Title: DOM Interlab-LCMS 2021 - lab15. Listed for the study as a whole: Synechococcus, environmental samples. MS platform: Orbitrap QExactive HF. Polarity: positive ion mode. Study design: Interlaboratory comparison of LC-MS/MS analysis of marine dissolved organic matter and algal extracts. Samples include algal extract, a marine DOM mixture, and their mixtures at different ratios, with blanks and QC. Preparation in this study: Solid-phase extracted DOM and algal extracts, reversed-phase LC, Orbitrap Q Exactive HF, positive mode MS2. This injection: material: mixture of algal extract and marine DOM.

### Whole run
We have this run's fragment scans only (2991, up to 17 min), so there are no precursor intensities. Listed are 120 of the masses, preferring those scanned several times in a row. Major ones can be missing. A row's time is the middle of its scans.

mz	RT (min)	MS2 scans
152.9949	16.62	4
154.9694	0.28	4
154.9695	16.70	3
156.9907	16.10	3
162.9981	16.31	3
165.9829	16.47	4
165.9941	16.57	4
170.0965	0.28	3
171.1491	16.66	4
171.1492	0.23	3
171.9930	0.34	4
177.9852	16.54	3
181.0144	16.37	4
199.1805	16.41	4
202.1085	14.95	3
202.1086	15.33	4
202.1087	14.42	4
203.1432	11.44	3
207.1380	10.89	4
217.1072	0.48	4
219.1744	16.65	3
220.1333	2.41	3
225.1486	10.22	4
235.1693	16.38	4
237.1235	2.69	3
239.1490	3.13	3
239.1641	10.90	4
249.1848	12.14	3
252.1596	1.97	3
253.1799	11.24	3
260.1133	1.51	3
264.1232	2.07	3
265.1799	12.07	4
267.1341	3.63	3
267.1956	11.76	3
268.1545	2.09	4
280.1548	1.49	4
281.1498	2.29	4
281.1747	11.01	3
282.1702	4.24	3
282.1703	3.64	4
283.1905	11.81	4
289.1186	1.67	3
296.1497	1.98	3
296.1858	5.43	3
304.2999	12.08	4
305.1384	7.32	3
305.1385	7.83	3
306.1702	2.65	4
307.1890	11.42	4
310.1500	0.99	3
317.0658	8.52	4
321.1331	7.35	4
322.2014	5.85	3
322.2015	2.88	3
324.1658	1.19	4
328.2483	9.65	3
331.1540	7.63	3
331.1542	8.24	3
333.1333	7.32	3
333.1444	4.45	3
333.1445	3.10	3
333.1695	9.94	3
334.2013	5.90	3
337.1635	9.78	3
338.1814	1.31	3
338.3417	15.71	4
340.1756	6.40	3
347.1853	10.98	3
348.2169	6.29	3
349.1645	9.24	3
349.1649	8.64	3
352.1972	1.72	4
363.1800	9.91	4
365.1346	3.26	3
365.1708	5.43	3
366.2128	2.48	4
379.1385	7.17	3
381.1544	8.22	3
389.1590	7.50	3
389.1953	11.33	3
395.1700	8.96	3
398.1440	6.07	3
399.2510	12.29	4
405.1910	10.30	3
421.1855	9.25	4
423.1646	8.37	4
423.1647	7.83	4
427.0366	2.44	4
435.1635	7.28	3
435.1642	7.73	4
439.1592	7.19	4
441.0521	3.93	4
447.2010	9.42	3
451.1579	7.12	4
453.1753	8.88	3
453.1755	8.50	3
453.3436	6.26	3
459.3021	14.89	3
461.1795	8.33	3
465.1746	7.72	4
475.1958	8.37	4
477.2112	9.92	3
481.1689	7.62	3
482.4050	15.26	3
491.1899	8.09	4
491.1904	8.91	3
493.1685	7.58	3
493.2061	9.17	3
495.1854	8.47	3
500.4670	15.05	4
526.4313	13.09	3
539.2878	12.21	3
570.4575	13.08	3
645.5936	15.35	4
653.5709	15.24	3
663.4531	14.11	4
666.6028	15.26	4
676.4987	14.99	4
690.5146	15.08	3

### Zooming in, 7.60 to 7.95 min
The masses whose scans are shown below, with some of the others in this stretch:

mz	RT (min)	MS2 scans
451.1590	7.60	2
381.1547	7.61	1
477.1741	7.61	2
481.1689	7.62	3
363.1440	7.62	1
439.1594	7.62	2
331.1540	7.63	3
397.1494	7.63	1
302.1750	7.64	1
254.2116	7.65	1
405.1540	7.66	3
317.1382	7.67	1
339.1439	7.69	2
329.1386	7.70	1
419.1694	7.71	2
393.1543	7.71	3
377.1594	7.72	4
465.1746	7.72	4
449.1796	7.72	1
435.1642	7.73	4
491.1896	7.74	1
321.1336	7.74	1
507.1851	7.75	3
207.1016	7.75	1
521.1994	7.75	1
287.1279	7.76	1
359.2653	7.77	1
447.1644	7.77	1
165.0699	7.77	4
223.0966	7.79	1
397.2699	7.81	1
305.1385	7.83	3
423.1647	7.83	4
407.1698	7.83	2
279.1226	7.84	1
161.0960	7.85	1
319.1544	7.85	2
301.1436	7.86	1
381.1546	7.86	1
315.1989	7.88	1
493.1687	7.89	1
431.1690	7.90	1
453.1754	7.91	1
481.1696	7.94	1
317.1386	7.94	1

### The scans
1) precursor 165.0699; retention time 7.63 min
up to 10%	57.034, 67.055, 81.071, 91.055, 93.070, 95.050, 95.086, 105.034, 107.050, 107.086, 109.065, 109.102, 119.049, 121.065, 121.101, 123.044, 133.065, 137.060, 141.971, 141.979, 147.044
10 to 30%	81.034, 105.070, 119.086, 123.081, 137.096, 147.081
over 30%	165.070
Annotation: Small ions: 91.055 C7H7+, 57.034 C3H5O+. Commonly read as 91.055 (benzyl or tropylium), though other structures fit. No formula scored well. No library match.

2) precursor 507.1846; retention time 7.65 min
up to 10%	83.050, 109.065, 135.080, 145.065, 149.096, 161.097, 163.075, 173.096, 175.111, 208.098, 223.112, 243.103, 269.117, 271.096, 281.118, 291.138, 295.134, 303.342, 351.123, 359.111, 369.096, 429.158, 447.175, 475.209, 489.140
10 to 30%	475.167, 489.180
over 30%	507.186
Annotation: Tentative composition C23H32NaO11+. A better scan would help confirm this. Estimated probability 0.73.
Fragment ions: 83.050: C5H7O+; 109.065: C7H9O+; 135.080: C9H11O+; 145.065: C10H9O+; 149.096: C10H13O+; 161.097: C11H13O+; 163.075: C10H11O2+; 173.096: C12H13O+; 175.111: C12H15O+; 223.112: C16H15O+; 243.103: C15H15O3+; 269.117: C17H17O3+; 271.096: C14H16NaO4+; 291.138: C20H19O2+; 351.123: C21H19O5+; 359.111: C17H20NaO7+; 507.186: C23H32NaO11+ precursor

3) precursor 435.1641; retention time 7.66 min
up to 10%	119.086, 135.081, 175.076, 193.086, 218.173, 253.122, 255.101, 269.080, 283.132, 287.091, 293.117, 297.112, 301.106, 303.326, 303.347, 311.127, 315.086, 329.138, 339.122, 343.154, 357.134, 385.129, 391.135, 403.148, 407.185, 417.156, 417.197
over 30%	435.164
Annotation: Tentative composition C22H27O9+.

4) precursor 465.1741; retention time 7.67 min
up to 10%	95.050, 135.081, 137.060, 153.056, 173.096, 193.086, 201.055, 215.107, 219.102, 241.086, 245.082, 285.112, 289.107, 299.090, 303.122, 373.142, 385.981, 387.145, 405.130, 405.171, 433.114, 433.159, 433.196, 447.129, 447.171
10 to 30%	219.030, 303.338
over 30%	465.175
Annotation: Precursor loses C6H10O5 to 303.122, C6H12O6 to 285.112. Small ions: 153.056 C8H9O3+, 135.081 C9H11O+, 95.050 C6H7O+. No formula scored well. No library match.

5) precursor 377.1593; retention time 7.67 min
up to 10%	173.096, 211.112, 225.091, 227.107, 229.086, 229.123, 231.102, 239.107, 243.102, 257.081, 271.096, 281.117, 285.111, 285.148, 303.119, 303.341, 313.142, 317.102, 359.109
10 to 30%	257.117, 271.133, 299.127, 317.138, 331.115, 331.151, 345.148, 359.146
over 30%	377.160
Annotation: The ion is C20H25O7+. A better scan would help confirm this. Estimated probability 0.97.
Fragment ions: 173.096: C12H13O+; 211.112: C15H15O+; 225.091: C15H13O2+; 227.107: C15H15O2+; 229.086: C14H13O3+; 229.123: C15H17O2+; 231.102: C14H15O3+; 239.107: C16H15O2+; 243.102: C15H15O3+; 257.081: C15H13O4+; 281.117: C18H17O3+; 317.102: C17H17O6+ (C3H8O lost); 317.138: C18H21O5+ (C2H4O2 lost); 377.160: C20H25O7+ precursor

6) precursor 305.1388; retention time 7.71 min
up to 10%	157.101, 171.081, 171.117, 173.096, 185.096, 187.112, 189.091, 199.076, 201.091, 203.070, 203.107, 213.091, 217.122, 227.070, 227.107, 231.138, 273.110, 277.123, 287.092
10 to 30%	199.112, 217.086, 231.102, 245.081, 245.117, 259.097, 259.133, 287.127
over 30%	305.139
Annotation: The ion is C17H21O5+. Estimated probability 1.00.
Fragment ions: 157.101: C12H13+; 171.081: C12H11O+; 171.117: C13H15+; 173.096: C12H13O+; 185.096: C13H13O+; 187.112: C13H15O+; 189.091: C12H13O2+; 199.076: C13H11O2+; 199.112: C14H15O+; 201.091: C13H13O2+; 203.070: C12H11O3+; 203.107: C13H15O2+; 213.091: C14H13O2+ (C3H8O3 lost); 217.086: C13H13O3+ (C4H8O2 lost); 217.122: C14H17O2+ (C3H4O3 lost); 227.070: C14H11O3+; 227.107: C15H15O2+ (C2H6O3 lost); 231.102: C14H15O3+ (C3H6O2 lost); 231.138: C15H19O2+ (C2H2O3 lost); 245.081: C14H13O4+ (C3H8O lost); 245.117: C15H17O3+ (C2H4O2 lost); 259.097: C15H15O4+ (C2H6O lost); 259.133: C16H19O3+ (CH2O2 lost); 305.139: C17H21O5+ precursor

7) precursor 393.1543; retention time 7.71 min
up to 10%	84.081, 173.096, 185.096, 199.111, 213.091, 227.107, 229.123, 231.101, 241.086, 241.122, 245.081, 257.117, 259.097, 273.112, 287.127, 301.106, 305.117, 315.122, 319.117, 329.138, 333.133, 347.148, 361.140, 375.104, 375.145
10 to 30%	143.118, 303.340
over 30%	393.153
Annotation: Precursor loses H2O to 375.145, CH2O2 + H2O to 329.138, C6H10O5 to 231.101, C6H12O6 to 213.091. Small ions: 143.118 C7H15N2O+, 84.081 C5H10N+. Commonly read as 84.081 (lysine or pipecolate immonium), though other structures fit. No formula scored well. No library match.

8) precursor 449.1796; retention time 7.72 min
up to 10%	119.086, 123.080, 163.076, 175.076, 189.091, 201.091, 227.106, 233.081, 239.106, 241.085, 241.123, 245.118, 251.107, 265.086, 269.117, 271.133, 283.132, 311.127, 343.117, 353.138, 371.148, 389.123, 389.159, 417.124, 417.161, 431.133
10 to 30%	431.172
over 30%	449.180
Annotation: Tentative composition C23H29O9+.

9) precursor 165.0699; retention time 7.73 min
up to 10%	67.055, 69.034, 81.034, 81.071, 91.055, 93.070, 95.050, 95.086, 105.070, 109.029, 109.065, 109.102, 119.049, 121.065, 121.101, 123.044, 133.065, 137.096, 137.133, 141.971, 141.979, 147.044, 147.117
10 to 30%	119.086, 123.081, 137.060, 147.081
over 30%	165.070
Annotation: Small ions: 91.055 C7H7+. Commonly read as 91.055 (benzyl or tropylium), though other structures fit. No formula scored well. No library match.

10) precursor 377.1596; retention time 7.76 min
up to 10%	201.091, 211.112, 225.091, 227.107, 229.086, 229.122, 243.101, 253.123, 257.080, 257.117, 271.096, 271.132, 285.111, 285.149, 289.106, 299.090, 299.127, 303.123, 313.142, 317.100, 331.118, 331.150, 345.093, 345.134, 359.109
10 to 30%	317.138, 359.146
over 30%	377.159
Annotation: The ion is C20H25O7+. A better scan would help confirm this. Estimated probability 0.97.
Fragment ions: 201.091: C13H13O2+; 211.112: C15H15O+; 225.091: C15H13O2+; 227.107: C15H15O2+; 229.086: C14H13O3+; 229.122: C15H17O2+; 253.123: C17H17O2+; 271.096: C16H15O4+; 285.149: C18H21O3+ (C2H4O4 lost); 303.123: C17H19O5+ (C3H6O2 lost); 317.138: C18H21O5+ (C2H4O2 lost); 331.118: C18H19O6+ (C2H6O lost); 345.134: C19H21O6+ (CH4O lost); 377.159: C20H25O7+ precursor

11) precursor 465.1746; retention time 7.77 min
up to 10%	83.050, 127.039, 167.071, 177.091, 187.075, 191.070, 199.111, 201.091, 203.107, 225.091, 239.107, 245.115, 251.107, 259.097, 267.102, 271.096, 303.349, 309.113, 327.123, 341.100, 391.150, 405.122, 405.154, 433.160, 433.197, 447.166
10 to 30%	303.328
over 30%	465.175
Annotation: Tentative composition C23H29O10+. Estimated probability 0.54.
Fragment ions: 83.050: C5H7O+; 127.039: C6H7O3+; 167.071: C9H11O3+; 177.091: C11H13O2+; 187.075: C12H11O2+; 191.070: C11H11O3+; 201.091: C13H13O2+; 203.107: C13H15O2+; 225.091: C15H13O2+; 239.107: C16H15O2+; 251.107: C17H15O2+; 259.097: C15H15O4+; 267.102: C17H15O3+; 327.123: C19H19O5+; 447.166: C23H27O9+ (H2O lost); 465.175: C23H29O10+ precursor

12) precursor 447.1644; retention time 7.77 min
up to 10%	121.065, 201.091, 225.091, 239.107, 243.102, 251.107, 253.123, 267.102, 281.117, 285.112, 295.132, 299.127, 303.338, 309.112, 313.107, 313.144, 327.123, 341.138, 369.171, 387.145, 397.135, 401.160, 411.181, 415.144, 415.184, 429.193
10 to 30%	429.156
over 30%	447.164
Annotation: Likely formula C23H26O9 ([M+H]+, ion C23H27O9+). Estimated probability 0.83.
Fragment ions: 121.065: C8H9O+; 201.091: C13H13O2+; 225.091: C15H13O2+; 239.107: C16H15O2+; 243.102: C15H15O3+; 251.107: C17H15O2+; 253.123: C17H17O2+; 267.102: C17H15O3+; 281.117: C18H17O3+; 309.112: C19H17O4+; 313.107: C18H17O5+; 313.144: C19H21O4+; 327.123: C19H19O5+; 341.138: C20H21O5+; 369.171: C22H25O5+ (CH2O4 lost); 387.145: C21H23O7+ (C2H4O2 lost); 401.160: C22H25O7+ (CH2O2 lost); 429.156: C23H25O8+ (H2O lost); 447.164: C23H27O9+ precursor

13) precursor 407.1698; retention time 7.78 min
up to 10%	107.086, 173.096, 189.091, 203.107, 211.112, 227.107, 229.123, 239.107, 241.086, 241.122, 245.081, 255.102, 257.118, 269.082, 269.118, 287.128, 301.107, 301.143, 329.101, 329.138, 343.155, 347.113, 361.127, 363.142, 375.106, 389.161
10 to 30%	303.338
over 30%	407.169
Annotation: Likely formula C21H26O8 ([M+H]+, ion C21H27O8+). Estimated probability 0.80.
Fragment ions: 107.086: C8H11+; 173.096: C12H13O+; 189.091: C12H13O2+; 203.107: C13H15O2+; 211.112: C15H15O+; 227.107: C15H15O2+; 229.123: C15H17O2+; 239.107: C16H15O2+; 241.086: C15H13O3+; 241.122: C16H17O2+; 245.081: C14H13O4+; 255.102: C16H15O3+; 257.118: C16H17O3+; 269.118: C17H17O3+; 287.128: C17H19O4+; 301.107: C17H17O5+; 329.138: C19H21O5+ (C2H6O3 lost); 343.155: C20H23O5+ (CH2O2 + H2O lost); 347.113: C18H19O7+ (C3H8O lost); 389.161: C21H25O7+ (H2O lost); 407.169: C21H27O8+ precursor
Possible structures for C21H26O8 [M+H]+ (probability): Ailantinol A, COC(=O)C(C)C1CC(=O)OC2CC3C(C)=CC(=O)C(O)C3(C)C3C(=O)OCC213 (0.32); COC(=O)C1C2C=CC(C1C(=O)OC)C1C3CC(C(C(=O)OC)C3C(=O)OC)C21 (0.03); something else (0.65)

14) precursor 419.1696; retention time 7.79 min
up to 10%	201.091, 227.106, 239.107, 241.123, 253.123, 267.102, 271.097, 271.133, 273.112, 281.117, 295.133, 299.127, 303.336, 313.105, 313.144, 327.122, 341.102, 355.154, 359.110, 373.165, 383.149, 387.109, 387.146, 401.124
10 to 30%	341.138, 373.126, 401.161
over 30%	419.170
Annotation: The ion is C22H27O8+. Estimated probability 0.98.
Fragment ions: 201.091: C13H13O2+; 239.107: C16H15O2+; 241.123: C16H17O2+; 253.123: C17H17O2+; 267.102: C17H15O3+; 271.097: C16H15O4+; 271.133: C17H19O3+; 273.112: C16H17O4+; 295.133: C19H19O3+; 313.144: C19H21O4+; 341.102: C19H17O6+; 373.165: C21H25O6+ (CH2O2 lost); 383.149: C22H23O6+ (2 H2O lost); 387.146: C21H23O7+ (CH4O lost); 401.161: C22H25O7+ (H2O lost); 419.170: C22H27O8+ precursor

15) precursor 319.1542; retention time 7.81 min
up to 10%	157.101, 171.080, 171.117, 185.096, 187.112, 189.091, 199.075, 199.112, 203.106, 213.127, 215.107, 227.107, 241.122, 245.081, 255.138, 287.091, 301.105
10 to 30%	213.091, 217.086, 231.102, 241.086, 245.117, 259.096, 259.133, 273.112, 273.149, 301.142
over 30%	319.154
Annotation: The ion is C18H23O5+. Estimated probability 1.00.
Fragment ions: 157.101: C12H13+; 171.080: C12H11O+; 171.117: C13H15+; 185.096: C13H13O+; 187.112: C13H15O+; 189.091: C12H13O2+; 199.075: C13H11O2+; 199.112: C14H15O+; 203.106: C13H15O2+; 213.091: C14H13O2+; 213.127: C15H17O+; 215.107: C14H15O2+; 217.086: C13H13O3+; 227.107: C15H15O2+ (C3H8O3 lost); 231.102: C14H15O3+ (C4H8O2 lost); 241.086: C15H13O3+; 245.081: C14H13O4+ (C4H10O lost); 245.117: C15H17O3+ (C3H6O2 lost); 255.138: C17H19O2+ (CH2O2 + H2O lost); 259.096: C15H15O4+ (C3H8O lost); 259.133: C16H19O3+ (C2H4O2 lost); 273.112: C16H17O4+ (C2H6O lost); 273.149: C17H21O3+ (CH2O2 lost); 319.154: C18H23O5+ precursor

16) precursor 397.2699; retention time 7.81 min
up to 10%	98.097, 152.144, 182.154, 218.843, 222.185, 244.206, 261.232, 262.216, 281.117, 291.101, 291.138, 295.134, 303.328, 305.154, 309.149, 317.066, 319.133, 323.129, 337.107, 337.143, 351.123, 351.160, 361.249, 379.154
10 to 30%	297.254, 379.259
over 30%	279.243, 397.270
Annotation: Tentative composition C21H37N2O5+. Estimated probability 0.57.
Fragment ions: 98.097: C6H12N+; 182.154: C11H20NO+; 244.206: C17H26N+; 279.243: C17H31N2O+; 297.254: C17H33N2O2+; 379.259: C21H35N2O4+ (H2O lost); 397.270: C21H37N2O5+ precursor

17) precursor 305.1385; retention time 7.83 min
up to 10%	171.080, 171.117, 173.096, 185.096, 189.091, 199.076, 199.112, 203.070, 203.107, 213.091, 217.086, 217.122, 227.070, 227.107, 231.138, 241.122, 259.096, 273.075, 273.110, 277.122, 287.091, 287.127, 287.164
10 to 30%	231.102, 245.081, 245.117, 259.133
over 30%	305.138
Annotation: The ion is C17H21O5+. Estimated probability 1.00.
Fragment ions: 171.080: C12H11O+; 171.117: C13H15+; 173.096: C12H13O+; 185.096: C13H13O+; 189.091: C12H13O2+; 199.076: C13H11O2+; 199.112: C14H15O+; 203.070: C12H11O3+; 203.107: C13H15O2+; 213.091: C14H13O2+ (C3H8O3 lost); 217.086: C13H13O3+ (C4H8O2 lost); 217.122: C14H17O2+ (C3H4O3 lost); 227.070: C14H11O3+; 227.107: C15H15O2+ (C2H6O3 lost); 231.102: C14H15O3+ (C3H6O2 lost); 241.122: C16H17O2+ (CH2O2 + H2O lost); 245.081: C14H13O4+ (C3H8O lost); 245.117: C15H17O3+ (C2H4O2 lost); 259.133: C16H19O3+ (CH2O2 lost); 305.138: C17H21O5+ precursor

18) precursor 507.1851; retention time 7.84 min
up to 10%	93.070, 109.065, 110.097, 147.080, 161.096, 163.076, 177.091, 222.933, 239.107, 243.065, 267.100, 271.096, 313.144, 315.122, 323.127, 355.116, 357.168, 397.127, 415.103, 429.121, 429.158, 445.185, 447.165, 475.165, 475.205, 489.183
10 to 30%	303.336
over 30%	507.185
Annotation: Tentative composition C23H32NaO11+. A better scan would help confirm this. Estimated probability 0.65.
Fragment ions: 93.070: C7H9+; 109.065: C7H9O+; 147.080: C10H11O+; 161.096: C11H13O+; 163.076: C10H11O2+; 177.091: C11H13O2+; 239.107: C16H15O2+; 267.100: C15H16NaO3+; 271.096: C14H16NaO4+; 313.144: C19H21O4+; 315.122: C16H20NaO5+; 323.127: C18H20NaO4+; 355.116: C18H20NaO6+; 357.168: C19H26NaO5+; 445.185: C22H30NaO8+ (CH2O3 lost); 447.165: C21H28NaO9+ (C2H4O2 lost); 507.185: C23H32NaO11+ precursor

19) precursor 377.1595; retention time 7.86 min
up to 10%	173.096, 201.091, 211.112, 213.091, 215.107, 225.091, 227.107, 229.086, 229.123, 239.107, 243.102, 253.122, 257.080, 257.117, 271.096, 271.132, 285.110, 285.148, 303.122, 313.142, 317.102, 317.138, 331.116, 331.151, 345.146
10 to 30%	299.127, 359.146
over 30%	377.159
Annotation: The ion is C20H25O7+. A better scan would help confirm this. Estimated probability 0.97.
Fragment ions: 173.096: C12H13O+; 201.091: C13H13O2+; 211.112: C15H15O+; 213.091: C14H13O2+; 215.107: C14H15O2+; 225.091: C15H13O2+; 227.107: C15H15O2+; 229.086: C14H13O3+; 229.123: C15H17O2+; 239.107: C16H15O2+; 243.102: C15H15O3+; 253.122: C17H17O2+; 257.117: C16H17O3+; 303.122: C17H19O5+ (C3H6O2 lost); 317.102: C17H17O6+ (C3H8O lost); 317.138: C18H21O5+ (C2H4O2 lost); 377.159: C20H25O7+ precursor

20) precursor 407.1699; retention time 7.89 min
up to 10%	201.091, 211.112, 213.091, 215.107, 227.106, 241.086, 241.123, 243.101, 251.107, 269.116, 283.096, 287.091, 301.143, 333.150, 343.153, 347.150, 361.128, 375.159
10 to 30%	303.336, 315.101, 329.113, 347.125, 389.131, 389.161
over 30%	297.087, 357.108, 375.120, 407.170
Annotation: Tentative composition C21H27O8+.

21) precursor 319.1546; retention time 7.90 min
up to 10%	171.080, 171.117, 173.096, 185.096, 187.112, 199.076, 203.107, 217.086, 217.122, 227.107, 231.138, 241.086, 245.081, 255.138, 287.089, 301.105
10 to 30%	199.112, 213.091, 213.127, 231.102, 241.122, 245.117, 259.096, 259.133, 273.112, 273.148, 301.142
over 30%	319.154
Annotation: The ion is C18H23O5+. Estimated probability 0.99.
Fragment ions: 171.080: C12H11O+; 171.117: C13H15+; 173.096: C12H13O+; 185.096: C13H13O+; 187.112: C13H15O+; 199.076: C13H11O2+; 199.112: C14H15O+; 203.107: C13H15O2+; 213.091: C14H13O2+; 213.127: C15H17O+; 217.086: C13H13O3+; 217.122: C14H17O2+; 227.107: C15H15O2+ (C3H8O3 lost); 231.102: C14H15O3+ (C4H8O2 lost); 231.138: C15H19O2+ (C3H4O3 lost); 241.086: C15H13O3+; 241.122: C16H17O2+ (C2H6O3 lost); 245.117: C15H17O3+ (C3H6O2 lost); 255.138: C17H19O2+ (CH2O2 + H2O lost); 259.133: C16H19O3+ (C2H4O2 lost); 273.148: C17H21O3+ (CH2O2 lost); 319.154: C18H23O5+ precursor

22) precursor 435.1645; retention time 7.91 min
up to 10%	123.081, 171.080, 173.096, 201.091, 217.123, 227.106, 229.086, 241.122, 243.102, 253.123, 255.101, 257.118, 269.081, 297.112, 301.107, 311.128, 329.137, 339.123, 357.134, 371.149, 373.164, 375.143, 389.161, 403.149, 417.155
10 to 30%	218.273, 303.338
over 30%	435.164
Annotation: Tentative composition C22H27O9+. Estimated probability 0.85.
Fragment ions: 123.081: C8H11O+; 171.080: C12H11O+; 173.096: C12H13O+; 201.091: C13H13O2+; 217.123: C14H17O2+; 227.106: C15H15O2+; 229.086: C14H13O3+; 241.122: C16H17O2+; 243.102: C15H15O3+; 253.123: C17H17O2+; 257.118: C16H17O3+; 269.081: C16H13O4+; 311.128: C19H19O4+; 339.123: C20H19O5+; 357.134: C20H21O6+ (C2H6O3 lost); 371.149: C21H23O6+ (CH2O2 + H2O lost); 389.161: C21H25O7+ (CH2O2 lost); 417.155: C22H25O8+ (H2O lost); 435.164: C22H27O9+ precursor
Possible structures for C22H26O9 [M+H]+ (probability): C=C(CO)C1CC(OC(C)=O)C23OC2C(CC2(C)OC2c2cc(C)c(o2)C1O)OC3=O (0.09); CC(=O)OC12OC3(C=C1C)OC(CC1C(C)C(=O)OC12)C1C(=O)OC2CC(C)(O)C3C21 (0.04); something else (0.87)

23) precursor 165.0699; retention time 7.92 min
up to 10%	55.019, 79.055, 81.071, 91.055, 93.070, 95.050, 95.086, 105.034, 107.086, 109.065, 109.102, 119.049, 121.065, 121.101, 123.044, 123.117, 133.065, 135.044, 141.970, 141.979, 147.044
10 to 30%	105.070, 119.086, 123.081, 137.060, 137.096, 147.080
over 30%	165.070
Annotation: Small ions: 91.055 C7H7+. Commonly read as 91.055 (benzyl or tropylium), though other structures fit. No formula scored well. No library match.

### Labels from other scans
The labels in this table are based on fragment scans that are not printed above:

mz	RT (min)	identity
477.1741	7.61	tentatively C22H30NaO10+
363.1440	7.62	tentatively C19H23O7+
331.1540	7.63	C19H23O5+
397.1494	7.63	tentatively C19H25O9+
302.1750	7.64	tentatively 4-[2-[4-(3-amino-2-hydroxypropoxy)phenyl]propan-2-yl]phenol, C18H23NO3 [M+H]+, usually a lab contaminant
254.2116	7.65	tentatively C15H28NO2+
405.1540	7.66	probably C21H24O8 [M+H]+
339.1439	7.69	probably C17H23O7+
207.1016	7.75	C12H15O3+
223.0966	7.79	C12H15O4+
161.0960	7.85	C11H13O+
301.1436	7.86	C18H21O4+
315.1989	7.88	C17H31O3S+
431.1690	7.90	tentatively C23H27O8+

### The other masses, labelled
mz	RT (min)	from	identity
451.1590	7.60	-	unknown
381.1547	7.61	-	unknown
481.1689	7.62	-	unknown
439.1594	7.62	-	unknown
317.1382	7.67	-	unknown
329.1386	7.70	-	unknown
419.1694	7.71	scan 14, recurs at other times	C22H27O8+ (perhaps background, or a peak's tail)
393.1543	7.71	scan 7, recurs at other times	unknown (perhaps background, or a peak's tail)
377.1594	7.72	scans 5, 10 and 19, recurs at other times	probably C20H25O7+ (perhaps background, or a peak's tail)
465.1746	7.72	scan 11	tentatively C23H29O10+
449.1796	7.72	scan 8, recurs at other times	tentatively C23H29O9+ (perhaps background, or a peak's tail)
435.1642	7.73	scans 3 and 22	tentatively C22H27O9+
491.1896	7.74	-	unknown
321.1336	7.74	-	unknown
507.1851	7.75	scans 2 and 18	tentatively C23H32NaO11+
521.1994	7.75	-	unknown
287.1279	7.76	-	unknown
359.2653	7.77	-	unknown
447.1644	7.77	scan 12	probably C23H26O9 [M+H]+
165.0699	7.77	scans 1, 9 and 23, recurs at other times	unknown (perhaps background, or a peak's tail)
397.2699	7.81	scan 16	tentatively C21H37N2O5+
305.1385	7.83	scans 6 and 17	C17H21O5+
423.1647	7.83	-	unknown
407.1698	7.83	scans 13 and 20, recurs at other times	probably C21H26O8 [M+H]+ (perhaps background, or a peak's tail)
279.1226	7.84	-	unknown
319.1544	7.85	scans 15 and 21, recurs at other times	C18H23O5+ (perhaps background, or a peak's tail)
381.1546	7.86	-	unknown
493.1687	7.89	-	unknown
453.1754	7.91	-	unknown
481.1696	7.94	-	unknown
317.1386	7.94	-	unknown